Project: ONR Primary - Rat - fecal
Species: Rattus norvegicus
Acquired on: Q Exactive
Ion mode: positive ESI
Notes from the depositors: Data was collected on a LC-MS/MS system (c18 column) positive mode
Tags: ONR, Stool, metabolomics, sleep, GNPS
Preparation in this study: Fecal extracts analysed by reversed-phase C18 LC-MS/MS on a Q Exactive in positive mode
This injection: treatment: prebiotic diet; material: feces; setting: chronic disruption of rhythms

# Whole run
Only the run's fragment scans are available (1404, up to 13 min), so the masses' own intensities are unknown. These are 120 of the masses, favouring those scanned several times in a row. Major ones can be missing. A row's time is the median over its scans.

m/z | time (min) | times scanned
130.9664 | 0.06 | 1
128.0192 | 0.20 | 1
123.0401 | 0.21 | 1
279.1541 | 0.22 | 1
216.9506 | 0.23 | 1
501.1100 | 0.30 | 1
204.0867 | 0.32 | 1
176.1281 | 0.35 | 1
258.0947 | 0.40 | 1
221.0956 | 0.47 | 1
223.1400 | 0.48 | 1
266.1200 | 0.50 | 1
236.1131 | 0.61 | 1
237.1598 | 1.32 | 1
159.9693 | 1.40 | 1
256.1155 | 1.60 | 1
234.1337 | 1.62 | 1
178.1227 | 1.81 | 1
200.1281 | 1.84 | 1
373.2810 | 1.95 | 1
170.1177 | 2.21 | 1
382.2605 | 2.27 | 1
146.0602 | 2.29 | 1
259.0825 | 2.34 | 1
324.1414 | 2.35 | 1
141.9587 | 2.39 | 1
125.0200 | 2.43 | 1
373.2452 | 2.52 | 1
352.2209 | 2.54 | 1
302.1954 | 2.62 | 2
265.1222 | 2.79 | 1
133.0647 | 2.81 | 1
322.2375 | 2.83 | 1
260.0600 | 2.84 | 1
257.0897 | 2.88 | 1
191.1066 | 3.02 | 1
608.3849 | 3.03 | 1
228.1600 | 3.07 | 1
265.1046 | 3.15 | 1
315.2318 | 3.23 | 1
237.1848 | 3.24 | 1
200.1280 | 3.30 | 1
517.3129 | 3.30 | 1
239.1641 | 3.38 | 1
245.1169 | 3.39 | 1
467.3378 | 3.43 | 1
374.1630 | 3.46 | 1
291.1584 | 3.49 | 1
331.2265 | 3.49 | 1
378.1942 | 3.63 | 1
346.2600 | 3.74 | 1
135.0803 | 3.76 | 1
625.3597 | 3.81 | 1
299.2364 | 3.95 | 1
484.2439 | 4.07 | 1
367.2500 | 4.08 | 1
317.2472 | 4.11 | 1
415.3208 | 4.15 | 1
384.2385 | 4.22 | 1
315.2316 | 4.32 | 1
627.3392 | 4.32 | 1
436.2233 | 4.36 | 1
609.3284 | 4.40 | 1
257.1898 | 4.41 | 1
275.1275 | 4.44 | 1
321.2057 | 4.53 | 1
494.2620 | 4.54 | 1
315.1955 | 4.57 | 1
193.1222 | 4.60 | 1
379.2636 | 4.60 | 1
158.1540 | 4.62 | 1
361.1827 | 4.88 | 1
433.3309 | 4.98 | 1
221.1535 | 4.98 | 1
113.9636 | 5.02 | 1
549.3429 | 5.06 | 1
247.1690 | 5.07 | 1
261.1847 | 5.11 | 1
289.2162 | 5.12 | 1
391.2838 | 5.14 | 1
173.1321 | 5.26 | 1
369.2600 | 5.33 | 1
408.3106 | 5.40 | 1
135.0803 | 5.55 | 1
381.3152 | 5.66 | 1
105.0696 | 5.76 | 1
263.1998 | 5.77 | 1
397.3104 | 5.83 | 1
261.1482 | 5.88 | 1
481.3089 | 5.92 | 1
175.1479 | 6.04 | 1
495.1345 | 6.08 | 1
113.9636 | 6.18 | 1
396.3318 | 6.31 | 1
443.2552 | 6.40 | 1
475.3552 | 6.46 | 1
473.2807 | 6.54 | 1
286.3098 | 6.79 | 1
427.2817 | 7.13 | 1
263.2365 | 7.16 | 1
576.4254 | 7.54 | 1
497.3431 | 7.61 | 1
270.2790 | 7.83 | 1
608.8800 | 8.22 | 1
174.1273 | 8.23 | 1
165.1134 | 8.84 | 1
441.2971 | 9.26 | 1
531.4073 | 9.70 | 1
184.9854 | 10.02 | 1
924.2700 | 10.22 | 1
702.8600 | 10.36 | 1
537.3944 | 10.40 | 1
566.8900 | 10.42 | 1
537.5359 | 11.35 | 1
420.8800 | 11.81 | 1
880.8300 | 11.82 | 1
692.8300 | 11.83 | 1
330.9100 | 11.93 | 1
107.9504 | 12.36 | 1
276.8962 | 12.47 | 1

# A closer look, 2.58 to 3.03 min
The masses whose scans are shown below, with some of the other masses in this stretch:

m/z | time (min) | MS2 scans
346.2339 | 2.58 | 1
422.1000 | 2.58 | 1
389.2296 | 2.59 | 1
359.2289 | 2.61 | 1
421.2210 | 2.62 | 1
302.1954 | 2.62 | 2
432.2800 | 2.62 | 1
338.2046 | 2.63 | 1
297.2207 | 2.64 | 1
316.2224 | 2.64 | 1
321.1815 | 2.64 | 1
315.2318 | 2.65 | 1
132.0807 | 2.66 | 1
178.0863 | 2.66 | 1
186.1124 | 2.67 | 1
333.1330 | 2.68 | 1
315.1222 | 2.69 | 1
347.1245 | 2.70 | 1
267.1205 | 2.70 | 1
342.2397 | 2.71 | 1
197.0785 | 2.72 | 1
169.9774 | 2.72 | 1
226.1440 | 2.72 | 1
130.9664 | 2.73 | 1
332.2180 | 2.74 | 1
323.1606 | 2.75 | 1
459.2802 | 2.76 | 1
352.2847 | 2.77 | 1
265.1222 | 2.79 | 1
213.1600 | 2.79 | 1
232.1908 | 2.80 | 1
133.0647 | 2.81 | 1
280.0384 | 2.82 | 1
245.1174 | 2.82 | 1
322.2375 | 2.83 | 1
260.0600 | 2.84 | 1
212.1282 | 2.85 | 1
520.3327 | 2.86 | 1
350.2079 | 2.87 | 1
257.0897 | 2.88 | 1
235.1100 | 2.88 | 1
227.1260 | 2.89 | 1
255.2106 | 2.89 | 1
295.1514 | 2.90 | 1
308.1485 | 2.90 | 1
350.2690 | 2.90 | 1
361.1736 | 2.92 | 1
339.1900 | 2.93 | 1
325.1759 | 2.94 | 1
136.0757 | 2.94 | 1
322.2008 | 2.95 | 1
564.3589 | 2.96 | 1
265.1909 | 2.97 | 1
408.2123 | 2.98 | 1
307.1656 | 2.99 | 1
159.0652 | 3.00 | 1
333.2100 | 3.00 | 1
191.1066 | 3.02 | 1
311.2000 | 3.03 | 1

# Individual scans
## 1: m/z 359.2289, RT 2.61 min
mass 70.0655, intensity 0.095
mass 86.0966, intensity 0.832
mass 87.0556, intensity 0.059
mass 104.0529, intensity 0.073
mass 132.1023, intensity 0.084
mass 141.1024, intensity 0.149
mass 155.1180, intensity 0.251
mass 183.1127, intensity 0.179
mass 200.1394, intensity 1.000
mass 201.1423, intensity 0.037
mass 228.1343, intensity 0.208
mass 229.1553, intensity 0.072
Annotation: Tentatively Asn-Leu-Ile, CCC(C)C(NC(=O)C(CC(C)C)NC(=O)C(N)CC(N)=O)C(=O)O or a related isomer (C16H30N4O5, [M+H]+).
Peaks:
  70.0655 C4H8N+
  86.0966 C5H12N+
  87.0556 C3H7N2O+
  132.1023 C6H14NO2+
  141.1024 C7H13N2O+
  155.1180 C8H15N2O+
  183.1127 C9H15N2O2+ loss of C7H16N2O3
  200.1394 C9H18N3O2+ loss of C7H13NO3
  228.1343 C10H18N3O3+ loss of C6H13NO2
  229.1553 C11H21N2O3+ loss of C5H10N2O2

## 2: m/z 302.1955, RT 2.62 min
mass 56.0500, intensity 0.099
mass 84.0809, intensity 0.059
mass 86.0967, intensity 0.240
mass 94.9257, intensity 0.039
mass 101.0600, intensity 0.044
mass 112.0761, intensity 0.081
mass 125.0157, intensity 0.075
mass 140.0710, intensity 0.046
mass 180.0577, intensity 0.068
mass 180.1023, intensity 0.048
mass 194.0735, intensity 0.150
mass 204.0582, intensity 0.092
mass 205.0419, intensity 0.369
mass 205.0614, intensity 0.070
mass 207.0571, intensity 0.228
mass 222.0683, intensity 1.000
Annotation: Best ion formula, uncertain: C15H28NO5+. This scan alone may not settle the call. Much of the strong signal is not assigned to this ion.

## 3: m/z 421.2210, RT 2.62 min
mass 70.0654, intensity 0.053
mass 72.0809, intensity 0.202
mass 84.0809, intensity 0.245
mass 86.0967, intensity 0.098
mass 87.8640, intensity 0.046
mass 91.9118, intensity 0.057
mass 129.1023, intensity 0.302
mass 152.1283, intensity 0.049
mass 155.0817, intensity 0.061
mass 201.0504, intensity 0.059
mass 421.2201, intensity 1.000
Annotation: By mass alone: 155.0817 C7H11N2O2+, 129.1023 C6H13N2O+, 86.0967 C5H12N+, 84.0809 C5H10N+, 72.0809 C4H10N+, 70.0654 C4H8N+. Commonly read as 86.0967 (leucine or isoleucine immonium), 84.0809 (lysine or pipecolate immonium), 70.0654 (proline immonium), though other structures fit.

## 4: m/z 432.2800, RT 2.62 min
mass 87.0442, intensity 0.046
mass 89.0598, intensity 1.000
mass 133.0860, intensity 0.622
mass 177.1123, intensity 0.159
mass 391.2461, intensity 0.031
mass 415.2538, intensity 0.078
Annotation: [M+NH4]+ of C18H38O10, probably Nonaethylene glycol, OCCOCCOCCOCCOCCOCCOCCOCCOCCO.
Possible structures for C18H38O10 [M+NH4]+ (probability):
  0.88 Nonaethylene glycol, OCCOCCOCCOCCOCCOCCOCCOCCOCCO
  0.12 other
Peaks:
  87.0442 C4H7O2+
  89.0598 C4H9O2+ (*CCOCCO)
  133.0860 C6H13O3+ (*CCOCCOCCO)
  177.1123 C8H17O4+ (*CCOCCOCCOCCO)
  415.2538 C18H39O10+ loss of NH3

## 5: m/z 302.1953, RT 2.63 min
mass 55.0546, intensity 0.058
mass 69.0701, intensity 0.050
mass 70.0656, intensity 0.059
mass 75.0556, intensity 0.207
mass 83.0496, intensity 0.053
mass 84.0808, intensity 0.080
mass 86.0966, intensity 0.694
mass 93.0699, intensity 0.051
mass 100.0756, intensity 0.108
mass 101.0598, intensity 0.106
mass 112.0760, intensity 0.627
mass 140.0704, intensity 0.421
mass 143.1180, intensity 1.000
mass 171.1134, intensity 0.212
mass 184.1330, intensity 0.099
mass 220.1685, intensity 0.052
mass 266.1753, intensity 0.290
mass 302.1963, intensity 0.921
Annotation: Best ion formula, uncertain: C15H28NO5+. This scan alone may not settle the call.
Peaks:
  55.0546 C4H7+
  69.0701 C5H9+
  70.0656 C4H8N+
  83.0496 C5H7O+
  84.0808 C5H10N+
  86.0966 C5H12N+
  93.0699 C7H9+
  100.0756 C5H10NO+
  101.0598 C5H9O2+
  112.0760 C6H10NO+ loss of C9H18O4
  140.0704 C7H10NO2+ loss of C8H18O3
  184.1330 C10H18NO2+ loss of C5H10O3
  266.1753 C15H24NO3+ loss of 2 H2O
  302.1963 C15H28NO5+ precursor

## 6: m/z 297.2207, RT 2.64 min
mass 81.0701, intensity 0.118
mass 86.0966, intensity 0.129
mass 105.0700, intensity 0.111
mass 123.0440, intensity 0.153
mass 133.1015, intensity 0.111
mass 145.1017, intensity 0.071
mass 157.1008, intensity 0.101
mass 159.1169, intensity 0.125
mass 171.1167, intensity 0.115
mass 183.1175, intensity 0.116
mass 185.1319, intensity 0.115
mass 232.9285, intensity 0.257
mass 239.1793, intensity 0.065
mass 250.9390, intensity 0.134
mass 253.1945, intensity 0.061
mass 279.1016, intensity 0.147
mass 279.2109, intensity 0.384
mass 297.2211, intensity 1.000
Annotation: Losses from the precursor: H2O to 279.2109. By mass alone: 171.1167 C13H15+, 159.1169 C12H15+, 157.1008 C12H13+, 145.1017 C11H13+, 133.1015 C10H13+, 105.0700 C8H9+, 86.0966 C5H12N+, 81.0701 C6H9+. Commonly read as 86.0966 (leucine or isoleucine immonium), though other structures fit.

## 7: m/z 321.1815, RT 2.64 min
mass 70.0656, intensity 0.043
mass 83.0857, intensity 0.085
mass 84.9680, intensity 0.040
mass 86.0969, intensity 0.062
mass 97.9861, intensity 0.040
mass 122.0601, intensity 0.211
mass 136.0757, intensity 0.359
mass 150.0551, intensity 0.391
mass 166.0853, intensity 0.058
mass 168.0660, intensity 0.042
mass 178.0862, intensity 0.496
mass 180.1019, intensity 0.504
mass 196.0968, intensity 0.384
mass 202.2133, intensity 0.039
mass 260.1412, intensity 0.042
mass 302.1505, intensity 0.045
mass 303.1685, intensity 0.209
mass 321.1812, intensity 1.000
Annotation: Best ion formula, uncertain: C17H25N2O4+. This scan alone may not settle the call.
Peaks:
  70.0656 C4H8N+
  83.0857 C6H11+
  86.0969 C5H12N+
  122.0601 C7H8NO+ loss of C10H17NO3
  136.0757 C8H10NO+ loss of C9H15NO3
  150.0551 C8H8NO2+ loss of C9H17NO2
  168.0660 C8H10NO3+ loss of C9H15NO
  178.0862 C10H12NO2+ loss of C7H13NO2
  180.1019 C10H14NO2+ loss of C7H11NO2
  196.0968 C10H14NO3+ loss of C7H11NO
  321.1812 C17H25N2O4+ precursor

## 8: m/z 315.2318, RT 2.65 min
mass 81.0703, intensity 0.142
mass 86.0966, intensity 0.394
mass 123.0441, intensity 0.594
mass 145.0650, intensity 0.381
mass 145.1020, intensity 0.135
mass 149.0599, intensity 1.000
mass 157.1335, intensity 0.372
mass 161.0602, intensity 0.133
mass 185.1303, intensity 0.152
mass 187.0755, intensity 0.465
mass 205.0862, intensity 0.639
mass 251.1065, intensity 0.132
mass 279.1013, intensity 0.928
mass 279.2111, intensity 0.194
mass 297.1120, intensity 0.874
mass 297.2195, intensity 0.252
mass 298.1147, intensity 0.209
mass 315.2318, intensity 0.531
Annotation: Losses from the precursor: 2 H2O to 279.2111. By mass alone: 145.1020 C11H13+, 123.0441 C7H7O2+, 86.0966 C5H12N+, 81.0703 C6H9+. Commonly read as 86.0966 (leucine or isoleucine immonium), though other structures fit.

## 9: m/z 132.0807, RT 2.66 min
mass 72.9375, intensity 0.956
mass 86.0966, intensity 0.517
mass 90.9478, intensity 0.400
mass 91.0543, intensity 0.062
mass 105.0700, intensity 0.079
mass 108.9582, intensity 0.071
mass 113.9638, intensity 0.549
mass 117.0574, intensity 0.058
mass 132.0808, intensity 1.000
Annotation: Best ion formula, uncertain: C9H10N+. Much of the strong signal is not assigned to this ion.

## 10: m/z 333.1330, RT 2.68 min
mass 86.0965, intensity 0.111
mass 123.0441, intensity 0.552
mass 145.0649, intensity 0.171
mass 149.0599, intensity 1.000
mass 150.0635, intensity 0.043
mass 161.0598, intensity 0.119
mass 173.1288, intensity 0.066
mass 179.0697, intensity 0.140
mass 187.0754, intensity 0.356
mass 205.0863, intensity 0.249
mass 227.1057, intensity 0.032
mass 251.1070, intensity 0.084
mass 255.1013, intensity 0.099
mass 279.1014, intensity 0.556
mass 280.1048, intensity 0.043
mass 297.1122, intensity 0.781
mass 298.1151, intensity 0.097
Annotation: Losses from the precursor: 2 H2O to 297.1122, 3 H2O to 279.1014, C6H10O4 to 187.0754. By mass alone: 173.1288 C8H17N2O2+, 123.0441 C7H7O2+, 86.0965 C5H12N+.

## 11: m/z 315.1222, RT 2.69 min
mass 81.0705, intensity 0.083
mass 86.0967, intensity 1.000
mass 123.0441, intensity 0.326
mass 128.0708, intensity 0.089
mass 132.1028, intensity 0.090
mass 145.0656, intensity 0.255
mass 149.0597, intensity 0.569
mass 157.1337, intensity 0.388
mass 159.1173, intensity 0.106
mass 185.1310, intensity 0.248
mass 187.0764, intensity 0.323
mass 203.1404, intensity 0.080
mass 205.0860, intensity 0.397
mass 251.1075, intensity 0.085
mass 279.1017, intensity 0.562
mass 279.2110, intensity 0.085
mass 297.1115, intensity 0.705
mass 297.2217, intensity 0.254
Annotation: Losses from the precursor: H2O to 297.1115, 2 H2O to 279.1017. By mass alone: 159.1173 C12H15+, 157.1337 C8H17N2O+, 132.1028 C6H14NO2+, 128.0708 C6H10NO2+, 123.0441 C7H7O2+, 86.0967 C5H12N+, 81.0705 C6H9+. Commonly read as 86.0967 (leucine or isoleucine immonium), though other structures fit.

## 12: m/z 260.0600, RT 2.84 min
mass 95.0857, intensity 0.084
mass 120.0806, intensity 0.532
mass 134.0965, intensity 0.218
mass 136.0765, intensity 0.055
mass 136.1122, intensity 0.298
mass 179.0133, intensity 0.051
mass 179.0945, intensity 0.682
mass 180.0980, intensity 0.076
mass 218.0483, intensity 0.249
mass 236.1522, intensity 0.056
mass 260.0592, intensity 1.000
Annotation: By mass alone: 136.1122 C9H14N+, 136.0765 C8H10NO+, 134.0965 C9H12N+, 120.0806 C8H10N+, 95.0857 C7H11+. Commonly read as 120.0806 (phenylalanine immonium), though other structures fit.

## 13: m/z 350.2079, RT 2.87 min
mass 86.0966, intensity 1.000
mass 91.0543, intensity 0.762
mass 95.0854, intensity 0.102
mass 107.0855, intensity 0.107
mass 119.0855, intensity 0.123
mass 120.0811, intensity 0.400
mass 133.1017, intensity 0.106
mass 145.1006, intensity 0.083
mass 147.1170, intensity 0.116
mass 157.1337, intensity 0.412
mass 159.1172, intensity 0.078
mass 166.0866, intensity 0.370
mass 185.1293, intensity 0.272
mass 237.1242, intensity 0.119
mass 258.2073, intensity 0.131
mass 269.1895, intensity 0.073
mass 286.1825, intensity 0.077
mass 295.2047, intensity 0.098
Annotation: Tentatively Ile-Ala-Phe, CCC(C)C(N)C(=O)NC(C)C(=O)NC(Cc1ccccc1)C(=O)O or a related isomer (C18H27N3O4, [M+H]+). This scan alone may not settle the call.
Peaks:
  86.0966 C5H12N+
  91.0543 C7H7+
  95.0854 C7H11+
  107.0855 C8H11+
  119.0855 C9H11+
  120.0811 C8H10N+
  133.1017 C10H13+
  145.1006 C11H13+
  147.1170 C11H15+
  157.1337 C8H17N2O+ loss of C10H11NO3
  159.1172 C12H15+ loss of C6H13N3O4
  166.0866 C9H12NO2+ loss of C9H16N2O2
  185.1293 C9H17N2O2+ loss of C9H11NO2
  237.1242 C12H17N2O3+ loss of C6H11NO

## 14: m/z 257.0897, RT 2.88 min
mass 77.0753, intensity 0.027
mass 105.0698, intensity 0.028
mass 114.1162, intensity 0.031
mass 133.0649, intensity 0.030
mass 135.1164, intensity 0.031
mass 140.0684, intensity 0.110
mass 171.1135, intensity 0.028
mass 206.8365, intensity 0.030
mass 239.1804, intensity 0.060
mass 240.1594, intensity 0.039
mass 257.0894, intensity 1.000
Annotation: Best ion formula, uncertain: C12H14N2NaO3+. This scan alone may not settle the call.

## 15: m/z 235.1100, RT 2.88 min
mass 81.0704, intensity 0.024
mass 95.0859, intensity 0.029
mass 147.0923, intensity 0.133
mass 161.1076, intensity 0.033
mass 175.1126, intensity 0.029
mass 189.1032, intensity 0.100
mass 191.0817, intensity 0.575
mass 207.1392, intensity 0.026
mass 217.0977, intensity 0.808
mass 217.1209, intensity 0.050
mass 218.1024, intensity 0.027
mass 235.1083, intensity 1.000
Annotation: Ion C12H15N2O3+, likely [M+H]+ of C12H14N2O3; structure open.
Peaks:
  147.0923 C9H11N2+ loss of C3H4O3
  161.1076 C10H13N2+ loss of C2H2O3
  189.1032 C11H13N2O+ loss of CH2O2
  191.0817 C10H11N2O2+ loss of C2H4O
  217.0977 C12H13N2O2+ loss of H2O
  235.1083 C12H15N2O3+ precursor

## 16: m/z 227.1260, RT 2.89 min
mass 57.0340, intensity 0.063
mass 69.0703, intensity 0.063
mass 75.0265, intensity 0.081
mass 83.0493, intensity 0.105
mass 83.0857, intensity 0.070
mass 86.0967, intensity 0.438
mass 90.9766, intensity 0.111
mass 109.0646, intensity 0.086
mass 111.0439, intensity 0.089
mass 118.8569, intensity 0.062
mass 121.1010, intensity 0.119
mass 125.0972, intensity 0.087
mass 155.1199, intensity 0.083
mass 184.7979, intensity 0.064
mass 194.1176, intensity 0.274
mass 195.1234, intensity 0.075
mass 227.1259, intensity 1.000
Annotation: By mass alone: 121.1010 C9H13+, 86.0967 C5H12N+, 83.0857 C6H11+, 83.0493 C5H7O+, 69.0703 C5H9+, 57.0340 C3H5O+. Commonly read as 86.0967 (leucine or isoleucine immonium), though other structures fit.

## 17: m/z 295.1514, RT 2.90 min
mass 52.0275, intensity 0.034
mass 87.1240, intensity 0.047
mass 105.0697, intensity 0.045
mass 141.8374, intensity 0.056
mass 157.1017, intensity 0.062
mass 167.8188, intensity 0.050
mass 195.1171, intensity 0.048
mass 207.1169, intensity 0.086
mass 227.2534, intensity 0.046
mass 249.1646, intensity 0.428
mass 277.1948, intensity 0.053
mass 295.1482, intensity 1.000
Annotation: By mass alone: 157.1017 C12H13+, 105.0697 C8H9+. Ranked ion formulas (unconfirmed): C20H23S+, score 0.49.

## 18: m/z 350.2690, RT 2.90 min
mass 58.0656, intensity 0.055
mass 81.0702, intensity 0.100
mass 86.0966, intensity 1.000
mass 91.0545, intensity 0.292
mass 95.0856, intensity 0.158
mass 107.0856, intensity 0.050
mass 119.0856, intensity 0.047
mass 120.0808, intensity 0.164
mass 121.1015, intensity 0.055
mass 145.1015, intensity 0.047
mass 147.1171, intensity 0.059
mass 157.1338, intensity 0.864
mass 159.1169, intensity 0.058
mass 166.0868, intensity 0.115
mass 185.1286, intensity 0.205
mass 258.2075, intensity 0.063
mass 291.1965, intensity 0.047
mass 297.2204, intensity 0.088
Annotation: By mass alone: 166.0868 C9H12NO2+, 159.1169 C12H15+, 157.1338 C8H17N2O+, 147.1171 C11H15+, 121.1015 C9H13+, 120.0808 C8H10N+, 107.0856 C8H11+, 95.0856 C7H11+, 91.0545 C7H7+, 86.0966 C5H12N+, 81.0702 C6H9+, 58.0656 C3H8N+. Commonly read as 120.0808 (phenylalanine immonium), 91.0545 (benzyl or tropylium), 86.0966 (leucine or isoleucine immonium), though other structures fit.

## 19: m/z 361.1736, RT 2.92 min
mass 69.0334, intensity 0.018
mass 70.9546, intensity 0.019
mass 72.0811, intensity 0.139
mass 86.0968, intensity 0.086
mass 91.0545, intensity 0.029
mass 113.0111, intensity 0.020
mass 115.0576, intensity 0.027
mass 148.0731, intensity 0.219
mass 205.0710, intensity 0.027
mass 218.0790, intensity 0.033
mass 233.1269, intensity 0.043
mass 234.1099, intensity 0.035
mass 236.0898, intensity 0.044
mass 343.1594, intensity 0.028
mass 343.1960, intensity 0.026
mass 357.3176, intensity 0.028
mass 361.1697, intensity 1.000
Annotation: By mass alone: 91.0545 C7H7+, 86.0968 C5H12N+, 72.0811 C4H10N+, 69.0334 C4H5O+. Commonly read as 86.0968 (leucine or isoleucine immonium), though other structures fit. Ranked ion formulas (unconfirmed): C17H26N2NaO5+, score 0.39.

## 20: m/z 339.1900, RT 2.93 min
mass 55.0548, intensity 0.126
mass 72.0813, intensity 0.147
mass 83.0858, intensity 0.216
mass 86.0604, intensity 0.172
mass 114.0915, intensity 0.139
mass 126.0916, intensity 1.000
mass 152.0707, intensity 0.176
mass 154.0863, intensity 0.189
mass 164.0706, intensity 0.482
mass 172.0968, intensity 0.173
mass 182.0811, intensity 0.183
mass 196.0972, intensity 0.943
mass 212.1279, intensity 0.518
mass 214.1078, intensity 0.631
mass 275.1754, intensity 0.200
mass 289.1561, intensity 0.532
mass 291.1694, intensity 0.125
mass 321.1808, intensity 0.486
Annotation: Losses from the precursor: H2O to 321.1808, CH2O2 + H2O to 275.1754. Ranked ion formulas (unconfirmed): C17H27N2O5+, score 0.82. The first would be C17H26N2O5 as [M+H]+. Under C17H27N2O5+: assigned product ions: 321.1808 C17H25N2O4+, 291.1694 C16H23N2O3+, 289.1561 C16H21N2O3+, 275.1754 C16H23N2O2+, 214.1078 C10H16NO4+, 212.1279 C11H18NO3+, 196.0972 C10H14NO3+, 182.0811 C9H12NO3+, 172.0968 C8H14NO3+, 164.0706 C9H10NO2+, 154.0863 C8H12NO2+, 152.0707 C8H10NO2+, 126.0916 C7H12NO+, 114.0915 C6H12NO+, 86.0604 C4H8NO+, 83.0858 C6H11+, 72.0813 C4H10N+, 55.0548 C4H7+.

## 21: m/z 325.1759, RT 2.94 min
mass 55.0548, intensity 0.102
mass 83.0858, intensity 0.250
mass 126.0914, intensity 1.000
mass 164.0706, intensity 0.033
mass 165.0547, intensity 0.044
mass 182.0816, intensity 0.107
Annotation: Best ion formula, uncertain: C16H25N2O5+.
Peaks:
  55.0548 C4H7+
  83.0858 C6H11+
  126.0914 C7H12NO+ loss of C9H13NO4
  165.0547 C9H9O3+ loss of C7H16N2O2
  182.0816 C9H12NO3+ loss of C7H13NO2

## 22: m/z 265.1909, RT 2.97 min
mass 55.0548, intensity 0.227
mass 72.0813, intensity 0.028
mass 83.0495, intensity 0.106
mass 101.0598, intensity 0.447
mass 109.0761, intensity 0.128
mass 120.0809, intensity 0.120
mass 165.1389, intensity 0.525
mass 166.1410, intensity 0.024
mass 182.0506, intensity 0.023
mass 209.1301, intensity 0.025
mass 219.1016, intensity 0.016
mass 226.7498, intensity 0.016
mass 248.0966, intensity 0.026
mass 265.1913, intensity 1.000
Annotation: Best ion formula, uncertain: C15H25N2O2+.
Peaks:
  55.0548 C4H7+
  72.0813 C4H10N+ loss of C11H15NO2
  83.0495 C5H7O+ loss of C10H18N2O
  101.0598 C5H9O2+ loss of C10H16N2
  109.0761 C6H9N2+ loss of C9H16O2
  120.0809 C8H10N+ loss of C7H15NO2
  165.1389 C10H17N2+ loss of C5H8O2
  265.1913 C15H25N2O2+ precursor

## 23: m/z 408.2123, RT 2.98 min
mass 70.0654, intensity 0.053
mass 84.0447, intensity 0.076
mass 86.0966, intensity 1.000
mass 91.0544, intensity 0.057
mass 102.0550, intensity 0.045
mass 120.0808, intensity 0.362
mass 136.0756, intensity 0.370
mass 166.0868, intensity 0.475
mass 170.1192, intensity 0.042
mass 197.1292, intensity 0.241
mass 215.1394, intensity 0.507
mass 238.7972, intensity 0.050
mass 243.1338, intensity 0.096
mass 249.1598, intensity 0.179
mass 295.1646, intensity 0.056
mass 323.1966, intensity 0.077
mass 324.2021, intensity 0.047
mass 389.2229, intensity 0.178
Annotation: Tentatively Glu-Ile-Phe, CCC(C)C(NC(=O)C(N)CCC(=O)O)C(=O)NC(Cc1ccccc1)C(=O)O or a related isomer (C20H29N3O6, [M+H]+).
Peaks:
  70.0654 C4H8N+
  84.0447 C4H6NO+
  86.0966 C5H12N+
  91.0544 C7H7+
  102.0550 C4H8NO2+
  120.0808 C8H10N+
  136.0756 C8H10NO+
  166.0868 C9H12NO2+
  197.1292 C10H17N2O2+
  215.1394 C10H19N2O3+ loss of C10H11NO3
  243.1338 C11H19N2O4+ loss of C9H11NO2
  249.1598 C14H21N2O2+ loss of C6H9NO4
  295.1646 C15H23N2O4+ loss of C5H7NO2
  323.1966 C17H27N2O4+ loss of C3H3NO2

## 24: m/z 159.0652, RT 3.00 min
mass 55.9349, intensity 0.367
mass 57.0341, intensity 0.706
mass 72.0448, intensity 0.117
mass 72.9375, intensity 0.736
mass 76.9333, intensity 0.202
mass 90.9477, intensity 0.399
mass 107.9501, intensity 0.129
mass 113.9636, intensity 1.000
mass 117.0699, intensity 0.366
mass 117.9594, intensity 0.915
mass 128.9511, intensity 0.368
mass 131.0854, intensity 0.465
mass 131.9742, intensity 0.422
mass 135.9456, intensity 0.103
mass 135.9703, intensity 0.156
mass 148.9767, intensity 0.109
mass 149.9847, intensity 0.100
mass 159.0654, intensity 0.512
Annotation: Best ion formula, uncertain: C7H11O4+. This scan alone may not settle the call. Much of the strong signal is not assigned to this ion.

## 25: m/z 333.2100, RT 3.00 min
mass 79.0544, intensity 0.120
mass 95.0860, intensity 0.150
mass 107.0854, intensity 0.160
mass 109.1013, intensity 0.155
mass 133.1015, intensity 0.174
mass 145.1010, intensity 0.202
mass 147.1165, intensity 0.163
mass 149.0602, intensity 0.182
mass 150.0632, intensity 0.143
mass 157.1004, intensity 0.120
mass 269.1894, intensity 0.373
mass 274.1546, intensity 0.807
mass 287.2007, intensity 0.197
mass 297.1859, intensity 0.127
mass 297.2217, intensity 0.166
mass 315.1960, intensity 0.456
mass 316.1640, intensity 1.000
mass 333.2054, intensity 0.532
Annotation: By mass alone: 147.1165 C11H15+, 145.1010 C11H13+, 133.1015 C10H13+, 109.1013 C8H13+, 107.0854 C8H11+, 95.0860 C7H11+, 79.0544 C6H7+.

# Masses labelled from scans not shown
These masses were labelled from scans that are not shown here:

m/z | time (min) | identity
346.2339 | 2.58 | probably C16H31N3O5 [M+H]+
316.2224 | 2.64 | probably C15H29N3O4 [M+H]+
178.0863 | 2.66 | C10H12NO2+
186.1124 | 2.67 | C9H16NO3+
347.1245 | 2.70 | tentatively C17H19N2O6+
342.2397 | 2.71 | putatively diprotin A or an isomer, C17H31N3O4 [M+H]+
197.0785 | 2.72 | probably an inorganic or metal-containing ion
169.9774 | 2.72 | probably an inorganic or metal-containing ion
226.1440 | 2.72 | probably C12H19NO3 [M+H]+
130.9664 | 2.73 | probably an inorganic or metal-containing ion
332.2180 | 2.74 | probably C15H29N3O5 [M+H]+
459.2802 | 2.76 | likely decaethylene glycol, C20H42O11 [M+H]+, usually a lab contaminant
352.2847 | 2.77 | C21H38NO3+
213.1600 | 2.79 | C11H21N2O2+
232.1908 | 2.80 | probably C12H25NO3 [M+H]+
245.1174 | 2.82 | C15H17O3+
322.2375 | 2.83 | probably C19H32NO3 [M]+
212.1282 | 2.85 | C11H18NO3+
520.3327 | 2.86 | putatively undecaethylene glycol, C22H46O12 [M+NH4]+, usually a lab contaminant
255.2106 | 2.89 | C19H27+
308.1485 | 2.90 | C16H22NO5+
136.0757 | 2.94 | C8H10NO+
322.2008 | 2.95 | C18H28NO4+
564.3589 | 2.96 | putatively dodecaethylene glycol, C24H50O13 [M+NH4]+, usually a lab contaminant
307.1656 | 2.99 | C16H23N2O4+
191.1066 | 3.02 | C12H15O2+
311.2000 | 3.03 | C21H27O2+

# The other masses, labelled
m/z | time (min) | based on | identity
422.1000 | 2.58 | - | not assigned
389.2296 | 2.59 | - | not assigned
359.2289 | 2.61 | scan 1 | tentatively Asn-Leu-Ile or an isomer, C16H30N4O5 [M+H]+
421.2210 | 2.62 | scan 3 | not assigned
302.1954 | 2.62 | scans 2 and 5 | tentatively C15H28NO5+ (the spectrum may be mixed)
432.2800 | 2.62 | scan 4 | likely Nonaethylene glycol, C18H38O10 [M+NH4]+, usually a lab contaminant
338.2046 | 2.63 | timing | probably [M+Na]+ of the molecule that gives 316.2224 (C15H29N3O4)
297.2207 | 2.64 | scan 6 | not assigned
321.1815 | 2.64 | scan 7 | tentatively C17H25N2O4+
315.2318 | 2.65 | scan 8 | not assigned
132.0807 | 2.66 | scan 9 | tentatively C9H10N+ (the spectrum may be mixed)
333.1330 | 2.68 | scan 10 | not assigned
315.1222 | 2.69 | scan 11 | not assigned
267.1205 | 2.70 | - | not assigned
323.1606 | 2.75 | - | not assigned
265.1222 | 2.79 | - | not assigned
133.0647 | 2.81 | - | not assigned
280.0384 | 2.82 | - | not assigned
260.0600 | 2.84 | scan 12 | not assigned
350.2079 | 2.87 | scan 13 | tentatively Ile-Ala-Phe or an isomer, C18H27N3O4 [M+H]+
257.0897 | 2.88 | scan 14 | tentatively C12H14N2NaO3+
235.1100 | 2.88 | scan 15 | probably C12H14N2O3 [M+H]+
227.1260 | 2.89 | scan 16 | not assigned
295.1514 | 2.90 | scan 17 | not assigned
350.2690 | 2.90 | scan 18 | not assigned
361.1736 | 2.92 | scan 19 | not assigned
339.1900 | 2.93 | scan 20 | not assigned
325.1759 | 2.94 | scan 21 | tentatively C16H25N2O5+
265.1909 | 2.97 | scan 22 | tentatively C15H25N2O2+
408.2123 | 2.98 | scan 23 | tentatively Glu-Ile-Phe or an isomer, C20H29N3O6 [M+H]+
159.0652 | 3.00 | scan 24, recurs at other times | tentatively C7H11O4+ (the spectrum may be mixed) (perhaps background, or a peak's tail)
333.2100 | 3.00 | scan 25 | not assigned

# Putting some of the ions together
- At 2.64 min, 2 masses probably come from one molecule, C15H29N3O4: 316.2224 [M+H]+ and 338.2046 [M+Na]+.